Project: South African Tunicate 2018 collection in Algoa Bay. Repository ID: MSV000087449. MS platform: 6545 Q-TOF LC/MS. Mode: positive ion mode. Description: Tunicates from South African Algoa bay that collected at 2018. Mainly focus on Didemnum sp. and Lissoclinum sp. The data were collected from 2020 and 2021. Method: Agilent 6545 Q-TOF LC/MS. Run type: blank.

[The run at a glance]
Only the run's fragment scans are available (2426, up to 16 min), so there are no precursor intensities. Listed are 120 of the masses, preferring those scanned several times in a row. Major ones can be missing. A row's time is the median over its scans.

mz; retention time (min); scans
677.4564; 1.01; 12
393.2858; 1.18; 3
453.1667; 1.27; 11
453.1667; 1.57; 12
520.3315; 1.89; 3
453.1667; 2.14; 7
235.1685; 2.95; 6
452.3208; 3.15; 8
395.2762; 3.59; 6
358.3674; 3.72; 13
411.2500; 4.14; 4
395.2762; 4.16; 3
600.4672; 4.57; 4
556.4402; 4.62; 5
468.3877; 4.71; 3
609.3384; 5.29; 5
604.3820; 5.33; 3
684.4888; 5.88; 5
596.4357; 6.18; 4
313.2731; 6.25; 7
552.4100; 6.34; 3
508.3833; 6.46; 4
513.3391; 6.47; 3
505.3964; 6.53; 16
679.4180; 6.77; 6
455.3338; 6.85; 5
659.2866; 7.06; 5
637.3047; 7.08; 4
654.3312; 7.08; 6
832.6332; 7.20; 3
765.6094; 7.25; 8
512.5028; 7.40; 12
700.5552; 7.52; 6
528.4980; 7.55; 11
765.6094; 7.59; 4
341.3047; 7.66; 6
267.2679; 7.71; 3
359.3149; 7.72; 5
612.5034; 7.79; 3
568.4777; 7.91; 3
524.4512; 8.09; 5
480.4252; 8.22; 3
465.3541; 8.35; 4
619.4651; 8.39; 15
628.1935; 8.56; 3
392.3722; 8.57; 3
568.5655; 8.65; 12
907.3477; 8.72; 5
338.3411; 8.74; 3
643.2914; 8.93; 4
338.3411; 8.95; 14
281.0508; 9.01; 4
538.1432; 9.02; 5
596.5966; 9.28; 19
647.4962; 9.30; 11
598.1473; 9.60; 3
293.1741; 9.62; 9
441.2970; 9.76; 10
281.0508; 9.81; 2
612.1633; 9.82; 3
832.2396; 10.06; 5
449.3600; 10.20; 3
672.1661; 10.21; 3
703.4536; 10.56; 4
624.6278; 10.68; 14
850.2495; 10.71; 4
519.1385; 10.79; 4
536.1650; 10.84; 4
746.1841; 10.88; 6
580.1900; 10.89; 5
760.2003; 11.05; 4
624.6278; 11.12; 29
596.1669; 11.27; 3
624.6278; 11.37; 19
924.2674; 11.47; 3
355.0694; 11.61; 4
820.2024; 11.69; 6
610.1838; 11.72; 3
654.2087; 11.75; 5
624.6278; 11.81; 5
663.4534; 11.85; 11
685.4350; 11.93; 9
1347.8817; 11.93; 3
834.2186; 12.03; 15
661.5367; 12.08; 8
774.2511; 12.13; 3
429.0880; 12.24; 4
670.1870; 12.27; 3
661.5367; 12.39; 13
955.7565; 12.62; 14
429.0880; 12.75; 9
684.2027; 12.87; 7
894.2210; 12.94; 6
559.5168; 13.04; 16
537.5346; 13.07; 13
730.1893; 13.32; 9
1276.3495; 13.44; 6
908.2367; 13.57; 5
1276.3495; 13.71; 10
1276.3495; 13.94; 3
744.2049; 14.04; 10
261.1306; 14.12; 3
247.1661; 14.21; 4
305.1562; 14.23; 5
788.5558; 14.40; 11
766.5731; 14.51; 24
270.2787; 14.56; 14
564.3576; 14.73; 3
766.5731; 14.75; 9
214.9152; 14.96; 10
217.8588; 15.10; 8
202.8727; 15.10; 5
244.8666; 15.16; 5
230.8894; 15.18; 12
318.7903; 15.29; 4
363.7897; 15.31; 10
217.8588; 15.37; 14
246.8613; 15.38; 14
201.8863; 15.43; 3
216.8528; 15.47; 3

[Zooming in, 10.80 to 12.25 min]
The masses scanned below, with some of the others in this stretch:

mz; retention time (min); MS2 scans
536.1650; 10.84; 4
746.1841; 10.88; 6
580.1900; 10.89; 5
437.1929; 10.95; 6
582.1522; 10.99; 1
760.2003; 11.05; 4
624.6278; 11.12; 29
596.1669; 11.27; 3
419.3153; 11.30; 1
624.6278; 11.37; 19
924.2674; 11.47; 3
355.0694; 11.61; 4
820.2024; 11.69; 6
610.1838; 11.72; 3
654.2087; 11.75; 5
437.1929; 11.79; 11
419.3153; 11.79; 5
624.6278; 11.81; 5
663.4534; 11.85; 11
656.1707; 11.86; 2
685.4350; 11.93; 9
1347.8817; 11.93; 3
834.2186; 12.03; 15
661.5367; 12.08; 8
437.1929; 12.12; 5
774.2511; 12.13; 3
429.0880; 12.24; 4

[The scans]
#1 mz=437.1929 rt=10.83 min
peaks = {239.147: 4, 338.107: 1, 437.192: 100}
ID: Tentative composition C24H30NaO6+. This scan alone may not settle the call.

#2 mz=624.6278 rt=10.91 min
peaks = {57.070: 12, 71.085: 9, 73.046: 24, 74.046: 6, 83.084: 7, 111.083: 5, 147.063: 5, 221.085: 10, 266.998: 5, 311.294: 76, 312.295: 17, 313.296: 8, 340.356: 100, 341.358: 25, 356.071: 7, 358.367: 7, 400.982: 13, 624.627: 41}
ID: Ion formula C40H82NO3+; adduct and structure open. Confidence 0.97. Likely class: Fatty Acyls. This scan alone may not settle the call.
Assigned peaks:
  57.070 = C4H9+
  71.085 = C5H11+
  311.294 = C20H39O2+
  340.356 = C22H46NO+
  358.367 = C22H48NO2+
  624.627 = C40H82NO3+ (precursor)
Chance of each structure for C40H81NO3 [M+H]+:
  0.21 2-[2-hydroxyethyl(octadecyl)amino]ethyl octadecanoate, CCCCCCCCCCCCCCCCCCN(CCO)CCOC(=O)CCCCCCCCCCCCCCCCC
  0.79 something else

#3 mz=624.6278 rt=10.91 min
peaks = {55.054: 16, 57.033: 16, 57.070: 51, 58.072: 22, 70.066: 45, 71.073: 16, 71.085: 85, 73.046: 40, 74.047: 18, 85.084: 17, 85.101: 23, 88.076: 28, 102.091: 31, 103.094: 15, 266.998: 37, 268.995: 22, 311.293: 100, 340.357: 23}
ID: Tentative composition C40H82NO3+. Confidence 0.58.
Assigned peaks:
  55.054 = C4H7+
  57.033 = C3H5O+
  57.070 = C4H9+
  71.085 = C5H11+
  85.101 = C6H13+
  311.293 = C20H39O2+
  340.357 = C22H46NO+

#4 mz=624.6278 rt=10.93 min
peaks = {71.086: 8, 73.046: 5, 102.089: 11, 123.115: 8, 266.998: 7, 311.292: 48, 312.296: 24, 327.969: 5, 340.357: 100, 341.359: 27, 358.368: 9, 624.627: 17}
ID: Ion formula C40H82NO3+; adduct and structure open. This scan alone may not settle the call.

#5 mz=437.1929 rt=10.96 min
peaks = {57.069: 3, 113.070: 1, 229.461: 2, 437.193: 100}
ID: Tentative composition C24H30NaO6+. This scan alone may not settle the call.

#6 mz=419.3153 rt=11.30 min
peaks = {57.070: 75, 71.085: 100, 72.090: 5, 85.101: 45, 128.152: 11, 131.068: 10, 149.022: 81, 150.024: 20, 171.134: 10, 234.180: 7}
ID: Candidate ion formulas, none certain: C26H43O4+ 0.82. Top candidate: [M+H]+ of C26H42O4. Under C26H43O4+: fragments: 149.022 C8H5O3+, 85.101 C6H13+, 71.085 C5H11+, 57.070 C4H9+. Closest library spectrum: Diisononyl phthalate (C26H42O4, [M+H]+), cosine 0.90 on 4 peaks; too weak to name it.

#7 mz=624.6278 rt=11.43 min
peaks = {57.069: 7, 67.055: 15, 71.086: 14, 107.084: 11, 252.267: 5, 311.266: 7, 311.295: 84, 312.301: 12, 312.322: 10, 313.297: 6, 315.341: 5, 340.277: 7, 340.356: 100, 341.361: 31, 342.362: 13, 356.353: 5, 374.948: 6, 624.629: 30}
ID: Tentatively 2-[2-hydroxyethyl(octadecyl)amino]ethyl octadecanoate, CCCCCCCCCCCCCCCCCCN(CCO)CCOC(=O)CCCCCCCCCCCCCCCCC or a related isomer (C40H81NO3, [M+H]+). Confidence 0.68. Likely class: Fatty Acyls.
Assigned peaks:
  57.069 = C4H9+
  67.055 = C5H7+
  71.086 = C5H11+
  252.267 = C17H34N+
  311.295 = C20H39O2+
  340.356 = C22H46NO+
  356.353 = C22H46NO2+
  624.629 = C40H82NO3+ (precursor)

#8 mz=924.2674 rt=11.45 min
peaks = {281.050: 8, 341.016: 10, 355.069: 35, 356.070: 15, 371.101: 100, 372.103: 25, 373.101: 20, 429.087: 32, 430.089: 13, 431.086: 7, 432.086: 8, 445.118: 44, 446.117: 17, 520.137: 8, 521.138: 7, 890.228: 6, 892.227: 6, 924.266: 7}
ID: Likely siloxane background ion. This scan alone may not settle the call. Confidence 0.93.

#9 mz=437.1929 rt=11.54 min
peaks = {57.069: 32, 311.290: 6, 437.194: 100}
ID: Ion formula C24H30NaO6+; adduct and structure open. This scan alone may not settle the call. Confidence 0.91.
Assigned peaks:
  57.069 = C4H9+
  437.194 = C24H30NaO6+ (precursor)
Chance of each structure for C24H30O6 [M+Na]+:
  0.21 CCc1ccc(C2OC3COC(c4ccc(CC)cc4)OC3C(C(O)CO)O2)cc1
  0.05 Dimethyldibenzylidene sorbitol, Cc1ccc(C2OC3COC(c4ccc(C)c(C)c4)OC3C(C(O)CO)O2)cc1C
  0.74 something else

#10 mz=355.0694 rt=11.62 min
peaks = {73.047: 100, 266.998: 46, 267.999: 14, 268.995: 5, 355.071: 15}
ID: Likely siloxane background ion. Confidence 0.95.

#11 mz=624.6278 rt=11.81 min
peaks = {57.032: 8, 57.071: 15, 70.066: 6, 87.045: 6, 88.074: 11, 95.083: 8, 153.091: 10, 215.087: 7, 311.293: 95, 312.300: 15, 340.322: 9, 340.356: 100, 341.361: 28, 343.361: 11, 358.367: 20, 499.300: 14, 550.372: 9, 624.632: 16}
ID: Tentatively 2-[2-hydroxyethyl(octadecyl)amino]ethyl octadecanoate, CCCCCCCCCCCCCCCCCCN(CCO)CCOC(=O)CCCCCCCCCCCCCCCCC or a related isomer (C40H81NO3, [M+H]+). Confidence 0.68. Likely class: Fatty Acyls.
Assigned peaks:
  57.071 = C4H9+
  70.066 = C4H8N+
  87.045 = C4H7O2+
  153.091 = C9H13O2+
  311.293 = C20H39O2+
  340.322 = C21H42NO2+
  340.356 = C22H46NO+
  358.367 = C22H48NO2+
  624.632 = C40H82NO3+ (precursor)

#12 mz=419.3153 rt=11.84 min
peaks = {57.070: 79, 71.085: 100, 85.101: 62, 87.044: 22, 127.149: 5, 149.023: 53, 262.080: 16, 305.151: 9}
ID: Candidate ion formulas, none certain: C26H43O4+ 0.90. Top candidate: [M+H]+ of C26H42O4. Under C26H43O4+: peaks explained: 149.023 C8H5O3+, 127.149 C9H19+, 87.044 C4H7O2+, 85.101 C6H13+, 71.085 C5H11+, 57.070 C4H9+. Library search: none.

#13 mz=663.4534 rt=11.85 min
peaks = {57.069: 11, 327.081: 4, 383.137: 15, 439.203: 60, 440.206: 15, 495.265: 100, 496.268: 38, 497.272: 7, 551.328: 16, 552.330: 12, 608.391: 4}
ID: Likely Tris(2,4-di-tert-butylphenyl)phosphate, CC(C)(C)c1ccc(OP(=O)(Oc2ccc(C(C)(C)C)cc2C(C)(C)C)Oc2ccc(C(C)(C)C)cc2C(C)(C)C)c(C(C)(C)C)c1 (C42H63O4P, [M+H]+). Confidence 0.82.
Assigned peaks:
  57.069 = C4H9+
  439.203 = C26H32O4P+
  495.265 = C30H40O4P+
  551.328 = C34H48O4P+
Chance of each structure for C42H63O4P [M+H]+:
  0.82 Tris(2,4-di-tert-butylphenyl)phosphate, CC(C)(C)c1ccc(OP(=O)(Oc2ccc(C(C)(C)C)cc2C(C)(C)C)Oc2ccc(C(C)(C)C)cc2C(C)(C)C)c(C(C)(C)C)c1
  0.18 something else

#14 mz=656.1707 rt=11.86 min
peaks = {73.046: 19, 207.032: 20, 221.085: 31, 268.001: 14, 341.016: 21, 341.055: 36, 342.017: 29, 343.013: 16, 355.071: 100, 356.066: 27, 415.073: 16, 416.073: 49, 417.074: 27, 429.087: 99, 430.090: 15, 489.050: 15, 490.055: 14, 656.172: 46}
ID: Likely siloxane background ion. This scan alone may not settle the call. Confidence 0.93.

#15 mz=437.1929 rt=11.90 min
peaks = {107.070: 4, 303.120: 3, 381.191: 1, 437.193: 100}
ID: Tentative composition C24H30NaO6+. Confidence 0.61.
Assigned peaks:
  107.070 = C4H11O3+
  303.120 = C15H20NaO5+
  437.193 = C24H30NaO6+ (precursor)
Chance of each structure for C24H30O6 [M+Na]+:
  0.15 CCc1ccc(C2OC3COC(c4ccc(CC)cc4)OC3C(C(O)CO)O2)cc1
  0.05 Dimethyldibenzylidene sorbitol, Cc1ccc(C2OC3COC(c4ccc(C)c(C)c4)OC3C(C(O)CO)O2)cc1C
  0.80 something else

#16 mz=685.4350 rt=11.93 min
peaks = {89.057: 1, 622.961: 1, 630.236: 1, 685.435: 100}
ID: Elutes with scan 13, and the two masses fit one molecule, C42H63O4P, as [M+H]+ there and [M+Na]+ here. That would make the ion C42H63NaO4P+.

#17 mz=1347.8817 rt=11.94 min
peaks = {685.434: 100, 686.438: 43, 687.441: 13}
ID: Ion formula C84H126NaO8P2+; adduct and structure open. Another ion of the same compound would help confirm this. Some main peaks are unassigned, so the spectrum may be mixed.

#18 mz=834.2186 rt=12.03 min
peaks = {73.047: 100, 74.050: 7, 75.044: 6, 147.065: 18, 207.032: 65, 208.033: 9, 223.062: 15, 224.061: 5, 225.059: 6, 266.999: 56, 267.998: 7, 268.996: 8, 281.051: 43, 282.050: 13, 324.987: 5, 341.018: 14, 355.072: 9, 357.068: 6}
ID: Likely siloxane background ion. Confidence 0.95.

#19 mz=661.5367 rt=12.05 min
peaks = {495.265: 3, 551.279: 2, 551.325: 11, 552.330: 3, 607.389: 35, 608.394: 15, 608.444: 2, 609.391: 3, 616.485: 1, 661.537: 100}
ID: Tentative composition C39H74NaO6+. This scan alone may not settle the call.

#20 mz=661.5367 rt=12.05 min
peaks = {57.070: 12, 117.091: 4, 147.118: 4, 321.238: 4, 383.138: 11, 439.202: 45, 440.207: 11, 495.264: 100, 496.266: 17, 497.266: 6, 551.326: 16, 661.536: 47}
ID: Tentative composition C39H74NaO6+. Some main peaks are unassigned, so the spectrum may be mixed.

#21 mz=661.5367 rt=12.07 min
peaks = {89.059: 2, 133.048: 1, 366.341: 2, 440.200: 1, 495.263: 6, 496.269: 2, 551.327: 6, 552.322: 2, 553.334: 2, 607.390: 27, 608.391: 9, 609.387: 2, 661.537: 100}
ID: Tentative composition C39H74NaO6+. This scan alone may not settle the call.

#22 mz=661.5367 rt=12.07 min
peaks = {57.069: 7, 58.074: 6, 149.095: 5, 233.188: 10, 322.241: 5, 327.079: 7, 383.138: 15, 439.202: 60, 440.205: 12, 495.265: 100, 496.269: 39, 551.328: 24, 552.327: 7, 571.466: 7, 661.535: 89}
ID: Tentative composition C39H74NaO6+. Some main peaks are unassigned, so the spectrum may be mixed.

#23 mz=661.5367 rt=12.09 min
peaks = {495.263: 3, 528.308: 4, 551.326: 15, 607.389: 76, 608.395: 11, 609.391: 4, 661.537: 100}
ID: Tentative composition C39H74NaO6+. This scan alone may not settle the call. Some main peaks are unassigned, so the spectrum may be mixed.

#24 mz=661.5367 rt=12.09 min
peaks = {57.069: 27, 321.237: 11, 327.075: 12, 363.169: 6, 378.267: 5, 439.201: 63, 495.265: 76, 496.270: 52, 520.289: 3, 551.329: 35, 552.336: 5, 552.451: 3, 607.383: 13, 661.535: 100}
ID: Tentative composition C39H74NaO6+. Some main peaks are unassigned, so the spectrum may be mixed.

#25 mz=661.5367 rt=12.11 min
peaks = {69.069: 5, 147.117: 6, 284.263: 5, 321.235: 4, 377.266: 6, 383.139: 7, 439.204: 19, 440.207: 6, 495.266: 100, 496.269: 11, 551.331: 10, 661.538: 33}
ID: Tentative composition C39H74NaO6+. Some main peaks are unassigned, so the spectrum may be mixed.

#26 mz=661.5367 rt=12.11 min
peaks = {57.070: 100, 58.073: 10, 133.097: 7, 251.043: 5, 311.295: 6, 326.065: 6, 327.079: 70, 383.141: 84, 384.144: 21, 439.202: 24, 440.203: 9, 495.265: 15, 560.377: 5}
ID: Tentative composition C39H74NaO6+. This scan alone may not settle the call.

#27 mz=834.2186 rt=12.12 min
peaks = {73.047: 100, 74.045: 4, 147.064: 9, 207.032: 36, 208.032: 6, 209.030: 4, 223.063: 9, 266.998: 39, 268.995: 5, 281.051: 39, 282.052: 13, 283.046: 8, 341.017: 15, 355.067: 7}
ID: Likely siloxane background ion. Confidence 0.95.

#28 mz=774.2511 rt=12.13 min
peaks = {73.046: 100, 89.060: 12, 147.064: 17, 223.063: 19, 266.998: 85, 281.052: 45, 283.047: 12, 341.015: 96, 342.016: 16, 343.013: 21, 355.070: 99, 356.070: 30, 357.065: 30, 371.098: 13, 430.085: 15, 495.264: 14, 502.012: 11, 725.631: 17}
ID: Fragments with one fitting formula: 89.060 C4H9O2+. No confident formula. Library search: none.

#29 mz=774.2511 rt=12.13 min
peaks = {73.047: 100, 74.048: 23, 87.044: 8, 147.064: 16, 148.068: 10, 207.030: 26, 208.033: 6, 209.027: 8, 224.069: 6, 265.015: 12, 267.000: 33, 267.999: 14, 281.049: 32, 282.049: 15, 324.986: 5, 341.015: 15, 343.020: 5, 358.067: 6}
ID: Likely siloxane background ion. Confidence 0.95.

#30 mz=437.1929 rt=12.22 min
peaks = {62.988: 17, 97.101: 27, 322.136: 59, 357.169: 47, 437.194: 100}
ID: Tentative composition C24H30NaO6+. This scan alone may not settle the call.

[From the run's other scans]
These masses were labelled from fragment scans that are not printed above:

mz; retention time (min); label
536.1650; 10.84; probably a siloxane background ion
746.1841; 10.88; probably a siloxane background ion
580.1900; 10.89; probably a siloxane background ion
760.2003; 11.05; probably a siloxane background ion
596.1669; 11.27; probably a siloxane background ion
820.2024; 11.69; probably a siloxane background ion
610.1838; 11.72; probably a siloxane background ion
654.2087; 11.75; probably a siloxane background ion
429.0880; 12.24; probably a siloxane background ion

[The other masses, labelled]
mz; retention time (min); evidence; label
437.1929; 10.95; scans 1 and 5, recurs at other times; tentatively C24H30NaO6+ (perhaps background, or a peak's tail)
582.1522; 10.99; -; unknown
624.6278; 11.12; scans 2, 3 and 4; probably C40H82NO3+
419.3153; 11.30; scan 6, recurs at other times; unknown (perhaps background, or a peak's tail)
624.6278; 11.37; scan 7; tentatively 2-[2-hydroxyethyl(octadecyl)amino]ethyl octadecanoate or an isomer, C40H81NO3 [M+H]+, usually a lab contaminant
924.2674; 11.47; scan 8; probably a siloxane background ion
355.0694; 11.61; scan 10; probably a siloxane background ion
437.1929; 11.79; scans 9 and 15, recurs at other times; probably C24H30NaO6+ (perhaps background, or a peak's tail)
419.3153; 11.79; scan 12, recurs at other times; unknown (perhaps background, or a peak's tail)
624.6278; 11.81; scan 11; tentatively 2-[2-hydroxyethyl(octadecyl)amino]ethyl octadecanoate or an isomer, C40H81NO3 [M+H]+, usually a lab contaminant
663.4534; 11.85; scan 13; likely Tris(2,4-di-tert-butylphenyl)phosphate, C42H63O4P [M+H]+, usually a lab contaminant
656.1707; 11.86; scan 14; probably a siloxane background ion
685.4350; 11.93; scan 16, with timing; probably [M+Na]+ of the molecule that gives 663.4534 (likely Tris(2,4-di-tert-butylphenyl)phosphate), usually a lab contaminant
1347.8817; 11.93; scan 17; probably C84H126NaO8P2+ (the spectrum may be mixed)
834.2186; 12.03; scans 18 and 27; probably a siloxane background ion
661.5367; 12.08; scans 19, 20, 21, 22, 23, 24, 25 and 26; tentatively C39H74NaO6+
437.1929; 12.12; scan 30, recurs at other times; tentatively C24H30NaO6+ (perhaps background, or a peak's tail)
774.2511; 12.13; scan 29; probably a siloxane background ion

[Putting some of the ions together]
- At 11.85 min, 2 masses probably come from one molecule, likely Tris(2,4-di-tert-butylphenyl)phosphate (C42H63O4P), usually a lab contaminant: 663.4534 [M+H]+ and 685.4350 [M+Na]+.